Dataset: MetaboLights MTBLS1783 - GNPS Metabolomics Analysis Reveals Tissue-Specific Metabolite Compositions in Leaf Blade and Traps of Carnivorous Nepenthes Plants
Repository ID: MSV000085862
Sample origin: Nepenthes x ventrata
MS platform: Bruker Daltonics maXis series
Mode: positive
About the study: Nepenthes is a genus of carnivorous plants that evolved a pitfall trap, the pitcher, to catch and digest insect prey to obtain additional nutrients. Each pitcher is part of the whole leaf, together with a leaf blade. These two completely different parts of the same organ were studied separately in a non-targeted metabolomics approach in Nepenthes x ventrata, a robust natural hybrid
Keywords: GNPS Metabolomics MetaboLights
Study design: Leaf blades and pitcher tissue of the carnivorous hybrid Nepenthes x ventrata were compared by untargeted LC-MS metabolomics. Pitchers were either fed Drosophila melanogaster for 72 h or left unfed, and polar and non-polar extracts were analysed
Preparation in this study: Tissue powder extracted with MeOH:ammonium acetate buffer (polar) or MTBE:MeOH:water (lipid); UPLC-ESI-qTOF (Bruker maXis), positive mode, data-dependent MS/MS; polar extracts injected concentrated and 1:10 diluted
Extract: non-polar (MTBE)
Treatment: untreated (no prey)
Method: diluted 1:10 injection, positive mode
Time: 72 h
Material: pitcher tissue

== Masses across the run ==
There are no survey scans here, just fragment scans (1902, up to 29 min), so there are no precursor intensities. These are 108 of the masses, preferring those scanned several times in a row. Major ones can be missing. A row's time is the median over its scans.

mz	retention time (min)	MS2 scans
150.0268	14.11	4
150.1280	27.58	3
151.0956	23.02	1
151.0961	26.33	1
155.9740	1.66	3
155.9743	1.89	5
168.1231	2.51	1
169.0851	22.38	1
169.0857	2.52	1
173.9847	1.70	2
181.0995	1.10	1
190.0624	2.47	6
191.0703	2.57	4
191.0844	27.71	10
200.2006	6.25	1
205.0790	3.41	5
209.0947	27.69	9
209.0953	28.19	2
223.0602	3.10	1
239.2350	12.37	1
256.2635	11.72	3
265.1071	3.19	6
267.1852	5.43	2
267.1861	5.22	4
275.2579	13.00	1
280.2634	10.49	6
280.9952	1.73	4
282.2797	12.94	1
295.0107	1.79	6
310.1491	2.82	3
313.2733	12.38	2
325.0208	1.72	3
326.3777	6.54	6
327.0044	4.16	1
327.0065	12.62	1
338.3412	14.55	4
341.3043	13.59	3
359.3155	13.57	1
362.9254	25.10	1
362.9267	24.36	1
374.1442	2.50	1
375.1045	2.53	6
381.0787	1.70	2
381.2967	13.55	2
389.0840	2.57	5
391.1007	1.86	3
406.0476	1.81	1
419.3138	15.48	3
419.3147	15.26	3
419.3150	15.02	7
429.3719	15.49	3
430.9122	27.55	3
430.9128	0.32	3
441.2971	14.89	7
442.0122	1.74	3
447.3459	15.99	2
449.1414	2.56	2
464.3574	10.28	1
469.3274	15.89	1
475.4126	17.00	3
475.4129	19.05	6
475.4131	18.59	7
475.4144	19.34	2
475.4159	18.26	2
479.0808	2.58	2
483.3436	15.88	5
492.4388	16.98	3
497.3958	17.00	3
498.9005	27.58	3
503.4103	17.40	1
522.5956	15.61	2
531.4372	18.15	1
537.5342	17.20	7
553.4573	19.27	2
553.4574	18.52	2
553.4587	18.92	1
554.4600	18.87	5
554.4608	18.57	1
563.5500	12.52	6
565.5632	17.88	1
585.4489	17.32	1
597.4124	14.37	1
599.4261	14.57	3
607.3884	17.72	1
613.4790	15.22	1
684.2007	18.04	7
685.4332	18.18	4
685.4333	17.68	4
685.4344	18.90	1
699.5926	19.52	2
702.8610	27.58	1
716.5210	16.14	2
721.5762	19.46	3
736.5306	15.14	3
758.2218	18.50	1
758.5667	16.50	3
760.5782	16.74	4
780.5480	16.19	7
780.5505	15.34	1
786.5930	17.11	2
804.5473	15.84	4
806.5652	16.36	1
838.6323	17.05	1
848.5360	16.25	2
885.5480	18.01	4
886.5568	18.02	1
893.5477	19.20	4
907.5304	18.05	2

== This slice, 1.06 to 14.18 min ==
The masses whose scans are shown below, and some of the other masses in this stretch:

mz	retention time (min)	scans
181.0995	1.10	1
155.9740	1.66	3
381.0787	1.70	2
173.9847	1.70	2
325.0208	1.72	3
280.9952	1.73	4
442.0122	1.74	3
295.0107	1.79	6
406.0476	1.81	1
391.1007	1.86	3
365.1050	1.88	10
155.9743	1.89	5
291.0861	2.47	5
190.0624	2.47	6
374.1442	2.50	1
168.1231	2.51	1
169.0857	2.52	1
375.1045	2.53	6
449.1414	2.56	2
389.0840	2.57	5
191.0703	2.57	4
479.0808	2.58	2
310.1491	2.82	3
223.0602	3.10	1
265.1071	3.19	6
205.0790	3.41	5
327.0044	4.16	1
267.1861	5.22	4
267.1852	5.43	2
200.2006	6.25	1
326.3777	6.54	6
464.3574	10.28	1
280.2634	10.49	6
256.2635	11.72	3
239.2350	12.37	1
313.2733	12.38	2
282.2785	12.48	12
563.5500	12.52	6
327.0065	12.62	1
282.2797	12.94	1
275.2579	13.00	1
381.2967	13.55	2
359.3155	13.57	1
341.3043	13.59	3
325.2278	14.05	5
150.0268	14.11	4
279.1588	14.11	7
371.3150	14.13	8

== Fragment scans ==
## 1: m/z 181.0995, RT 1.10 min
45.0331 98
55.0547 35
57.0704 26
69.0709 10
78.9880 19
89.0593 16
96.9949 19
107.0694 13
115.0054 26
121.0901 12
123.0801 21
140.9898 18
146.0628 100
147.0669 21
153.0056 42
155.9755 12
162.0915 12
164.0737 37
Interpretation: Best ion formula, uncertain: C6H17N2O2S+. This spectrum alone may not be enough to confirm it.
Peaks:
m/z 45.0331 C2H5O+ (loss of C4H12N2OS)
m/z 55.0547 C4H7+
m/z 57.0704 C4H9+ (loss of C2H8N2O2S)
m/z 89.0593 C4H9O2+ (loss of C2H8N2S)
m/z 146.0628 C6H12NOS+ (loss of H2O + NH3)
m/z 164.0737 C6H14NO2S+ (loss of NH3)

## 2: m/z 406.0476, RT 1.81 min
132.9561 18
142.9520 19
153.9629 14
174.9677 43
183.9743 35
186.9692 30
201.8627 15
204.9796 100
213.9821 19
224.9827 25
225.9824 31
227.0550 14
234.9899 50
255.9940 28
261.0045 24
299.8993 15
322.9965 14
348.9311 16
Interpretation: Unassigned.

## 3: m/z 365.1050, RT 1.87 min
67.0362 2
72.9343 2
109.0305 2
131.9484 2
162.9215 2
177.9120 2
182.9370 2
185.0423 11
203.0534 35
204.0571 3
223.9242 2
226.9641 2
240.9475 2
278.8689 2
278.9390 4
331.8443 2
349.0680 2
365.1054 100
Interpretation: The ion is C12H22NaO11+.
Peaks:
m/z 185.0423 C6H10NaO5+ (loss of C6H12O6)
m/z 365.1054 C12H22NaO11+ precursor

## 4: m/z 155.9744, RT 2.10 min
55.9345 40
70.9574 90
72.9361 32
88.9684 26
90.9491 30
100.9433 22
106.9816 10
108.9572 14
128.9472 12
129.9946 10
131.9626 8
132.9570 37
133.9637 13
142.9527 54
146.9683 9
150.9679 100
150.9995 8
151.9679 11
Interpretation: Reads as inorganic or metal-containing ion.

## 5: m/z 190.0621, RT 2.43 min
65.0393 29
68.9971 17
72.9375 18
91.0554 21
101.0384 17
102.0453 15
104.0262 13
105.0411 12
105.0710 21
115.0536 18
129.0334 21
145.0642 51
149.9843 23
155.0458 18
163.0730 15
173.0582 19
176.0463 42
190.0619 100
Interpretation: Formula candidates: C7H13NO3P+, score 0.41; C8H13ClNO2+, score 0.15. Fragments with one fitting formula: 115.0536 C9H7+, 101.0384 C8H5+, 65.0393 C5H5+.

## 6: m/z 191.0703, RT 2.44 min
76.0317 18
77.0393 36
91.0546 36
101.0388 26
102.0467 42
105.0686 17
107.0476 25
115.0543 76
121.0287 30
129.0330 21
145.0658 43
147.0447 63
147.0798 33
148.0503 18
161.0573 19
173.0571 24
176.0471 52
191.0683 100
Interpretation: C11H11O3+; most likely C11H10O3 as [M+H]+. No structure assigned.

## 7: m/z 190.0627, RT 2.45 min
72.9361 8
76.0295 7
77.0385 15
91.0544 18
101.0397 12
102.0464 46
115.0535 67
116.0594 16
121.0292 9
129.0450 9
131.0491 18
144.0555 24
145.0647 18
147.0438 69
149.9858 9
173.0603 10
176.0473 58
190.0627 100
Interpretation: Formula candidates: C7H13NO3P+, score 0.53. Top candidate: [M+H]+ of C7H12NO3P. Under C7H13NO3P+: assigned product ions: 176.0473 C6H11NO3P+, 91.0544 C7H7+, 77.0385 C6H5+.

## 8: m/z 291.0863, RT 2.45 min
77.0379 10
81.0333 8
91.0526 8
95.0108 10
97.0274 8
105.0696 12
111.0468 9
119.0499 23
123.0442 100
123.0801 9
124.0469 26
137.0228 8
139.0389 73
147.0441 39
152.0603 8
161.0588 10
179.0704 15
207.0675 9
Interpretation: [M+H]+ of C15H14O6; best candidate, uncertain: epicatechin, Oc1cc(O)c2c(c1)OC(c1ccc(O)c(O)c1)C(O)C2.
Peaks:
m/z 77.0379 C6H5+
m/z 81.0333 C5H5O+
m/z 97.0274 C5H5O2+ (loss of C10H10O4)
m/z 105.0696 C8H9+ (loss of C7H6O6)
m/z 123.0442 C7H7O2+ (loss of C8H8O4)
m/z 123.0801 C8H11O+ (loss of C7H4O5)
m/z 137.0228 C7H5O3+ (loss of C8H10O3)
m/z 139.0389 C7H7O3+ (loss of C8H8O3)
m/z 147.0441 C9H7O2+ (loss of C6H8O4)
m/z 161.0588 C10H9O2+ (loss of C5H6O4)
m/z 179.0704 C10H11O3+ (loss of C5H4O3)
Ranked candidates for C15H14O6 [M+H]+:
epicatechin, Oc1cc(O)c2c(c1)OC(c1ccc(O)c(O)c1)C(O)C2 0.63
3`,4,4`,5,7-Pentahydroxyflavan, Oc1cc(O)c2c(c1)OC(c1ccc(O)c(O)c1)CC2O 0.11
2-(3,4-dihydroxyphenyl)-2-methoxy-3H-1-benzofuran-4,6-diol, COC1(c2ccc(O)c(O)c2)Cc2c(O)cc(O)cc2O1 0.09
Oc1cc(O)c(CC2OC2c2ccc(O)c(O)c2)c(O)c1 0.04
something else 0.13

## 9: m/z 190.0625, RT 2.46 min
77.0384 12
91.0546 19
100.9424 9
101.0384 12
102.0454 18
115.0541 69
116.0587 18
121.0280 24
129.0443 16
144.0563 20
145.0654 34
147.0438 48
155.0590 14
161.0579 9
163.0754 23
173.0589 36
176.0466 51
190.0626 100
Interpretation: Formula candidates: C7H13NO3P+, score 0.62. Top candidate: [M+H]+ of C7H12NO3P. Under C7H13NO3P+: assigned ions: 176.0466 C6H11NO3P+, 91.0546 C7H7+, 77.0384 C6H5+. Neutral losses: CH2O2 to 144.0563.

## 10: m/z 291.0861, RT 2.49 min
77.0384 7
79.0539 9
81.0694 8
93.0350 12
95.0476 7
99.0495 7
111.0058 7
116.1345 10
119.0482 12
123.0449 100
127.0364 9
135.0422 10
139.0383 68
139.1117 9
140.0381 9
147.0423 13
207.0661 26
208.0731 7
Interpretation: The ion is C15H15O6+. A better scan would help confirm this.

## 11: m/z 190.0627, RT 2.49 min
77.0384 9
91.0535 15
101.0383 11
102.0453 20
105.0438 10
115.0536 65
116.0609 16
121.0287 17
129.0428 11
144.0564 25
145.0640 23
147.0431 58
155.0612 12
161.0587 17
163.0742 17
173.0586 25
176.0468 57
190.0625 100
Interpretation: Formula candidates: C7H13NO3P+, score 0.40. Neutral losses: CH2O2 to 144.0564. Fragments with one fitting formula: 115.0536 C9H7+, 101.0383 C8H5+, 77.0384 C6H5+.

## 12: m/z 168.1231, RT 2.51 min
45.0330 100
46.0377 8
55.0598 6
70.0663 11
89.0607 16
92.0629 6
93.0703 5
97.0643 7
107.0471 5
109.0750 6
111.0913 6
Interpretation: Best ion formula, uncertain: C6H18NO4+. Another ion of the same compound would help confirm this.
Peaks:
m/z 45.0330 C2H5O+
m/z 97.0643 C6H9O+

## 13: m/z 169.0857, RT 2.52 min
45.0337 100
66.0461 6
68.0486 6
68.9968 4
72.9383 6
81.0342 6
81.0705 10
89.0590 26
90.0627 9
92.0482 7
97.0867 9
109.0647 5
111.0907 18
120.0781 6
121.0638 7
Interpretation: Best ion formula, uncertain: C9H13O3+.
Peaks:
m/z 45.0337 C2H5O+ (loss of C7H8O2)
m/z 68.9968 C3HO2+ (loss of C6H12O)
m/z 81.0342 C5H5O+ (loss of C4H8O2)
m/z 81.0705 C6H9+ (loss of C3H4O3)
m/z 89.0590 C4H9O2+ (loss of C5H4O)
m/z 109.0647 C7H9O+ (loss of C2H4O2)
m/z 121.0638 C8H9O+ (loss of CH4O2)

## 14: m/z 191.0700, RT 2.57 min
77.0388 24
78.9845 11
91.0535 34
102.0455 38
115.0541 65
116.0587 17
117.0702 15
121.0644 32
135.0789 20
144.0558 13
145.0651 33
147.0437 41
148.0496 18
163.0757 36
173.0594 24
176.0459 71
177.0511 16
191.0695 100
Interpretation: The ion is C11H11O3+.
Peaks:
m/z 77.0388 C6H5+ (loss of C5H6O3)
m/z 91.0535 C7H7+ (loss of C4H4O3)
m/z 102.0455 C8H6+•
m/z 115.0541 C9H7+ (loss of C2H4O3)
m/z 117.0702 C9H9+ (loss of C2H2O3)
m/z 121.0644 C8H9O+ (loss of C3H2O2)
m/z 135.0789 C9H11O+ (loss of C2O2)
m/z 144.0558 C10H8O+•
m/z 145.0651 C10H9O+ (loss of CH2O2)
m/z 147.0437 C9H7O2+ (loss of C2H4O)
m/z 163.0757 C10H11O2+ (loss of CO)
m/z 173.0594 C11H9O2+ (loss of H2O)
m/z 176.0459 C10H8O3+•
m/z 191.0695 C11H11O3+ precursor

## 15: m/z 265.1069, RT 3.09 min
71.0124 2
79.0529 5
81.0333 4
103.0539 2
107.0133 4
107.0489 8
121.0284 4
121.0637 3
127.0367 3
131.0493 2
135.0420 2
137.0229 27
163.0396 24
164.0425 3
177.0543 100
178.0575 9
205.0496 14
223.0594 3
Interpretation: C14H17O5+; most likely C14H16O5 as [M+H]+. No structure assigned.
Peaks:
m/z 79.0529 C6H7+ (loss of C8H10O5)
m/z 81.0333 C5H5O+ (loss of C9H12O4)
m/z 107.0489 C7H7O+ (loss of C7H10O4)
m/z 121.0284 C7H5O2+ (loss of C7H12O3)
m/z 137.0229 C7H5O3+ (loss of C7H12O2)
m/z 163.0396 C9H7O3+ (loss of C5H10O2)
m/z 177.0543 C10H9O3+ (loss of C4H8O2)
m/z 205.0496 C11H9O4+ (loss of C3H8O)

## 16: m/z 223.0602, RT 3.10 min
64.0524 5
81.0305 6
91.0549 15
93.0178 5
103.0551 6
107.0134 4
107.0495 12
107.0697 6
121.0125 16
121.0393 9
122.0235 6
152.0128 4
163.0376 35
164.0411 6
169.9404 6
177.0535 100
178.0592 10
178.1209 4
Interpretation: C11H11O5+; most likely C11H10O5 as [M+H]+. No structure assigned.
Peaks:
m/z 91.0549 C7H7+ (loss of C4H4O5)
m/z 93.0178 C2H5O4+ (loss of C9H6O)
m/z 107.0495 C7H7O+ (loss of C4H4O4)
m/z 121.0125 C3H5O5+ (loss of C8H6)
m/z 163.0376 C9H7O3+ (loss of C2H4O2)
m/z 177.0535 C10H9O3+ (loss of CH2O2)

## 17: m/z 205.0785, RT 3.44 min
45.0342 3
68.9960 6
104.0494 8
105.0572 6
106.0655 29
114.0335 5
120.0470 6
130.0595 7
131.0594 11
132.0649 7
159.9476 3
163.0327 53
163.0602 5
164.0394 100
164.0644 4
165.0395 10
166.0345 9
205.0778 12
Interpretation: C11H13N2S+; most likely C11H12N2S as [M+H]+. No structure assigned.
Peaks:
m/z 104.0494 C7H6N+ (loss of C4H7NS)
m/z 106.0655 C7H8N+ (loss of C4H5NS)
m/z 131.0594 C8H7N2+ (loss of C3H6S)
m/z 163.0327 C8H7N2S+ (loss of C3H6)
m/z 164.0394 C8H8N2S+•
m/z 205.0778 C11H13N2S+ precursor
Ranked candidates for C11H12N2S [M+H]+:
6-methyl-2-prop-2-enylsulfanyl-1H-benzimidazole, C=CCSc1nc2ccc(C)cc2[nH]1 0.38
4-methyl-2-prop-2-enylsulfanyl-1H-benzimidazole, C=CCSc1nc2c(C)cccc2[nH]1 0.04
something else 0.58

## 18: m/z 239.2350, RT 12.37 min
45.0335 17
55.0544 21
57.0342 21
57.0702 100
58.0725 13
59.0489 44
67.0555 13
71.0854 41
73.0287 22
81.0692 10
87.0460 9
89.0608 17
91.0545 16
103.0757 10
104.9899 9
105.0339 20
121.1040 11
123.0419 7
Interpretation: The ion is C16H31O+.
Peaks:
m/z 45.0335 C2H5O+ (loss of C14H26)
m/z 55.0544 C4H7+ (loss of C12H24O)
m/z 57.0342 C3H5O+ (loss of C13H26)
m/z 57.0702 C4H9+ (loss of C12H22O)
m/z 59.0489 C3H7O+ (loss of C13H24)
m/z 71.0854 C5H11+ (loss of C11H20O)
m/z 81.0692 C6H9+ (loss of C10H22O)

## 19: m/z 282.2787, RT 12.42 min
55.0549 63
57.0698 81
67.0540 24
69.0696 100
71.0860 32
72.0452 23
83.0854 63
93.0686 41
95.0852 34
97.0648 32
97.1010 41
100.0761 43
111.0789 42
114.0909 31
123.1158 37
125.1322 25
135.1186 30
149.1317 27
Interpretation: [M+H]+ of C18H35NO. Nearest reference: FA 18:1 amide; the fit is partial.
Peaks:
m/z 55.0549 C4H7+
m/z 57.0698 C4H9+
m/z 67.0540 C5H7+
m/z 69.0696 C5H9+
m/z 71.0860 C5H11+
m/z 72.0452 C3H6NO+
m/z 83.0854 C6H11+ (loss of C12H25NO)
m/z 93.0686 C7H9+
m/z 95.0852 C7H11+ (loss of C11H25NO)
m/z 97.0648 C6H9O+ (loss of C12H27N)
m/z 97.1010 C7H13+ (loss of C11H23NO)
m/z 100.0761 C5H10NO+ (loss of C13H26)
m/z 111.0789 C7H11O+ (loss of C11H25N)
m/z 114.0909 C6H12NO+ (loss of C12H24)
m/z 123.1158 C9H15+ (loss of C9H21NO)
m/z 125.1322 C9H17+ (loss of C9H19NO)
m/z 149.1317 C11H17+

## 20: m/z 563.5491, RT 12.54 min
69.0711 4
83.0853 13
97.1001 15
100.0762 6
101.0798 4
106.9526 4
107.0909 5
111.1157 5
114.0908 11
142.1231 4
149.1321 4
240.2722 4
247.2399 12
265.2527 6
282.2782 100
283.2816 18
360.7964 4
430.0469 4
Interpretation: Appears at about the same time as scan 19, and together they fit one molecule, C18H35NO, as [M+H]+ there and [2M+H]+ here. So this ion is probably C36H71N2O2+.
Peaks:
m/z 83.0853 C6H11+
m/z 97.1001 C7H13+
m/z 100.0762 C5H10NO+
m/z 111.1157 C8H15+
m/z 114.0908 C6H12NO+
m/z 149.1321 C11H17+
m/z 247.2399 C18H31+
m/z 265.2527 C18H33O+
m/z 282.2782 C18H36NO+

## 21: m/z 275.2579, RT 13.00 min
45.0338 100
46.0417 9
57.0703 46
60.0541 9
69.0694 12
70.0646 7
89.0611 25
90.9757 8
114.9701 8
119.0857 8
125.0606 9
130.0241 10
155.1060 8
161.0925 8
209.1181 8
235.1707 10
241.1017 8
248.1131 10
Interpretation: Formula candidates: C16H35O3+, score 0.35. Fragments with one fitting formula: 70.0646 C4H8N+, 69.0694 C5H9+, 57.0703 C4H9+, 45.0338 C2H5O+.

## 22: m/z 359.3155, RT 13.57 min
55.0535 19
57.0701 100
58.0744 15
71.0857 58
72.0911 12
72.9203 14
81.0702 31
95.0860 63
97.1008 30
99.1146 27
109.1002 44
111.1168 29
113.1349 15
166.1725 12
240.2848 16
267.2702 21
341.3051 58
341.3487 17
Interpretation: Tentative: MG 18:0 (C21H42O4, [M+H]+).
Peaks:
m/z 55.0535 C4H7+
m/z 57.0701 C4H9+
m/z 71.0857 C5H11+
m/z 81.0702 C6H9+
m/z 95.0860 C7H11+
m/z 97.1008 C7H13+
m/z 109.1002 C8H13+
m/z 111.1168 C8H15+
m/z 341.3051 C21H41O3+ (loss of H2O)

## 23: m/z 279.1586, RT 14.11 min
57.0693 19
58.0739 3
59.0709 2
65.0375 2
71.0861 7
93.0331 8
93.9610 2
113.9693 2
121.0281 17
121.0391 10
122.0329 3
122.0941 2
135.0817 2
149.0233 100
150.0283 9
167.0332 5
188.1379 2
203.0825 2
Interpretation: C16H23O4+; most likely C16H22O4 as [M+H]+. No structure assigned. Likely class: Benzene and substituted derivatives.
Peaks:
m/z 57.0693 C4H9+
m/z 71.0861 C5H11+
m/z 93.0331 C6H5O+ (loss of C10H18O3)
m/z 121.0281 C7H5O2+ (loss of C9H18O2)
m/z 149.0233 C8H5O3+ (loss of C8H18O)
m/z 167.0332 C8H7O4+ (loss of C8H16)
Ranked candidates for C16H22O4 [M+H]+:
Octyl hydrogen phthalate, CCCCCCCCOC(=O)c1ccccc1C(=O)O 0.25
Diisobutyl phthalate, CC(C)COC(=O)c1ccccc1C(=O)OCC(C)C 0.08
Dibutyl phthalate, CCCCOC(=O)c1ccccc1C(=O)OCCCC 0.06
1-O-ethyl 2-O-hexyl benzene-1,2-dicarboxylate, CCCCCCOC(=O)c1ccccc1C(=O)OCC (in silico) 0.03
2-O-pentyl 1-O-propyl benzene-1,2-dicarboxylate, CCCCCOC(=O)c1ccccc1C(=O)OCCC (in silico) 0.03
something else 0.55

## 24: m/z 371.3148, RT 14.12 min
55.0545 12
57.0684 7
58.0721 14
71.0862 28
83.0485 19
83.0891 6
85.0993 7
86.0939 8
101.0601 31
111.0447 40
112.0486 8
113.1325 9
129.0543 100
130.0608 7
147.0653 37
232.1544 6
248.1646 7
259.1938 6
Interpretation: [M+H]+ of C22H42O4. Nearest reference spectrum Di(2-ethylhexyl) adipate, CCCCC(CC)COC(=O)CCCCC(=O)OCC(CC)CCCC; the fit is partial, so an isomer is as likely.
Peaks:
m/z 55.0545 C4H7+
m/z 57.0684 C4H9+
m/z 71.0862 C5H11+
m/z 83.0485 C5H7O+
m/z 101.0601 C5H9O2+
m/z 111.0447 C6H7O2+
m/z 129.0543 C6H9O3+
m/z 147.0653 C6H11O4+

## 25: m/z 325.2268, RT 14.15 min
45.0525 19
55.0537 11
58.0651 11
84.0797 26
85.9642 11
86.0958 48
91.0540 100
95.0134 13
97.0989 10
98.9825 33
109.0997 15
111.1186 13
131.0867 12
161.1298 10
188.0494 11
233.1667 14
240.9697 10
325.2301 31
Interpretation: The ion is C21H29N2O+.
Peaks:
m/z 55.0537 C4H7+
m/z 58.0651 C3H8N+
m/z 84.0797 C5H10N+
m/z 86.0958 C5H12N+
m/z 91.0540 C7H7+
m/z 109.0997 C8H13+

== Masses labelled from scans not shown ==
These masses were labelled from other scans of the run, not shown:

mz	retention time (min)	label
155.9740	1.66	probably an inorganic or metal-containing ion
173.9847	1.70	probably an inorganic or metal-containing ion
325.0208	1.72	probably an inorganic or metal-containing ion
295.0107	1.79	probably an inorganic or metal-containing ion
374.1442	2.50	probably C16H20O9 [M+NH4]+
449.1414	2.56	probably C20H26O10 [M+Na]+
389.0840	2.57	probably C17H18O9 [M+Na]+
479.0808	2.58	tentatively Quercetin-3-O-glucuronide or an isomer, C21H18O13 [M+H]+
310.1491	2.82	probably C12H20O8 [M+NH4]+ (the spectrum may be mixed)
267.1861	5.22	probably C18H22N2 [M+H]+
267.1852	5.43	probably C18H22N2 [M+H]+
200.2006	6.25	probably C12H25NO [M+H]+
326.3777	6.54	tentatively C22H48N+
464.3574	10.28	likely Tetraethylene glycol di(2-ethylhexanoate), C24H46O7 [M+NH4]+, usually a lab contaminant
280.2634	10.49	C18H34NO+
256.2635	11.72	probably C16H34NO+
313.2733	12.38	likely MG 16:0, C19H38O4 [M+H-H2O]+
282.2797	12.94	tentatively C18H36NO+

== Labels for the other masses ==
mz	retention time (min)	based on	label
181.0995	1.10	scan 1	tentatively C6H17N2O2S+
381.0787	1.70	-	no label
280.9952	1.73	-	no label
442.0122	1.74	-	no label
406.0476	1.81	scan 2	no label
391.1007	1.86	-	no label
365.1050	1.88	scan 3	C12H22NaO11+
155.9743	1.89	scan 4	probably an inorganic or metal-containing ion
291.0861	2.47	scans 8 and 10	tentatively epicatechin, C15H14O6 [M+H]+
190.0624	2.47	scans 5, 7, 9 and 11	no label
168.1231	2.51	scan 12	tentatively C6H18NO4+
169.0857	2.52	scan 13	tentatively C9H13O3+
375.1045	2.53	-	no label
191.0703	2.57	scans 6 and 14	probably C11H10O3 [M+H]+
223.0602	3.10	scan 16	probably C11H10O5 [M+H]+
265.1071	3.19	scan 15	probably C14H16O5 [M+H]+
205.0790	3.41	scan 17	probably C11H12N2S [M+H]+
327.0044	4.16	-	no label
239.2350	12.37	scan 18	C16H31O+
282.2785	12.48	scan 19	tentatively FA 18:1 amide or an isomer, C18H35NO [M+H]+, usually a lab contaminant
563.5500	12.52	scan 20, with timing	probably [2M+H]+ of the molecule that gives 282.2785 (tentatively FA 18:1 amide or an isomer), usually a lab contaminant
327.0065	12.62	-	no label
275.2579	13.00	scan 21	no label
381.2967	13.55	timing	probably [M+Na]+ of the molecule that gives 359.3155 (tentatively MG 18:0 or an isomer)
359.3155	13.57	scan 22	tentatively MG 18:0 or an isomer, C21H42O4 [M+H]+
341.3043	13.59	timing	probably [M+H-H2O]+ of the molecule that gives 359.3155 (tentatively MG 18:0 or an isomer)
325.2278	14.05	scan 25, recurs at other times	C21H29N2O+ (perhaps background, or a peak's tail)
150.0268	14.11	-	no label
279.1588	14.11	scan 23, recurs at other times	probably C16H22O4 [M+H]+ (perhaps background, or a peak's tail)
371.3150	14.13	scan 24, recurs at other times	tentatively Di(2-ethylhexyl) adipate or an isomer, C22H42O4 [M+H]+, usually a lab contaminant (perhaps background, or a peak's tail)

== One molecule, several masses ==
- At 12.48 min, 2 masses probably come from one molecule, tentatively FA 18:1 amide or an isomer (C18H35NO), usually a lab contaminant: 282.2785 [M+H]+ and 563.5500 [2M+H]+.
- At 13.57 min, 3 masses probably come from one molecule, tentatively MG 18:0 or an isomer (C21H42O4): 359.3155 [M+H]+, 381.2967 [M+Na]+ and 341.3043 [M+H-H2O]+.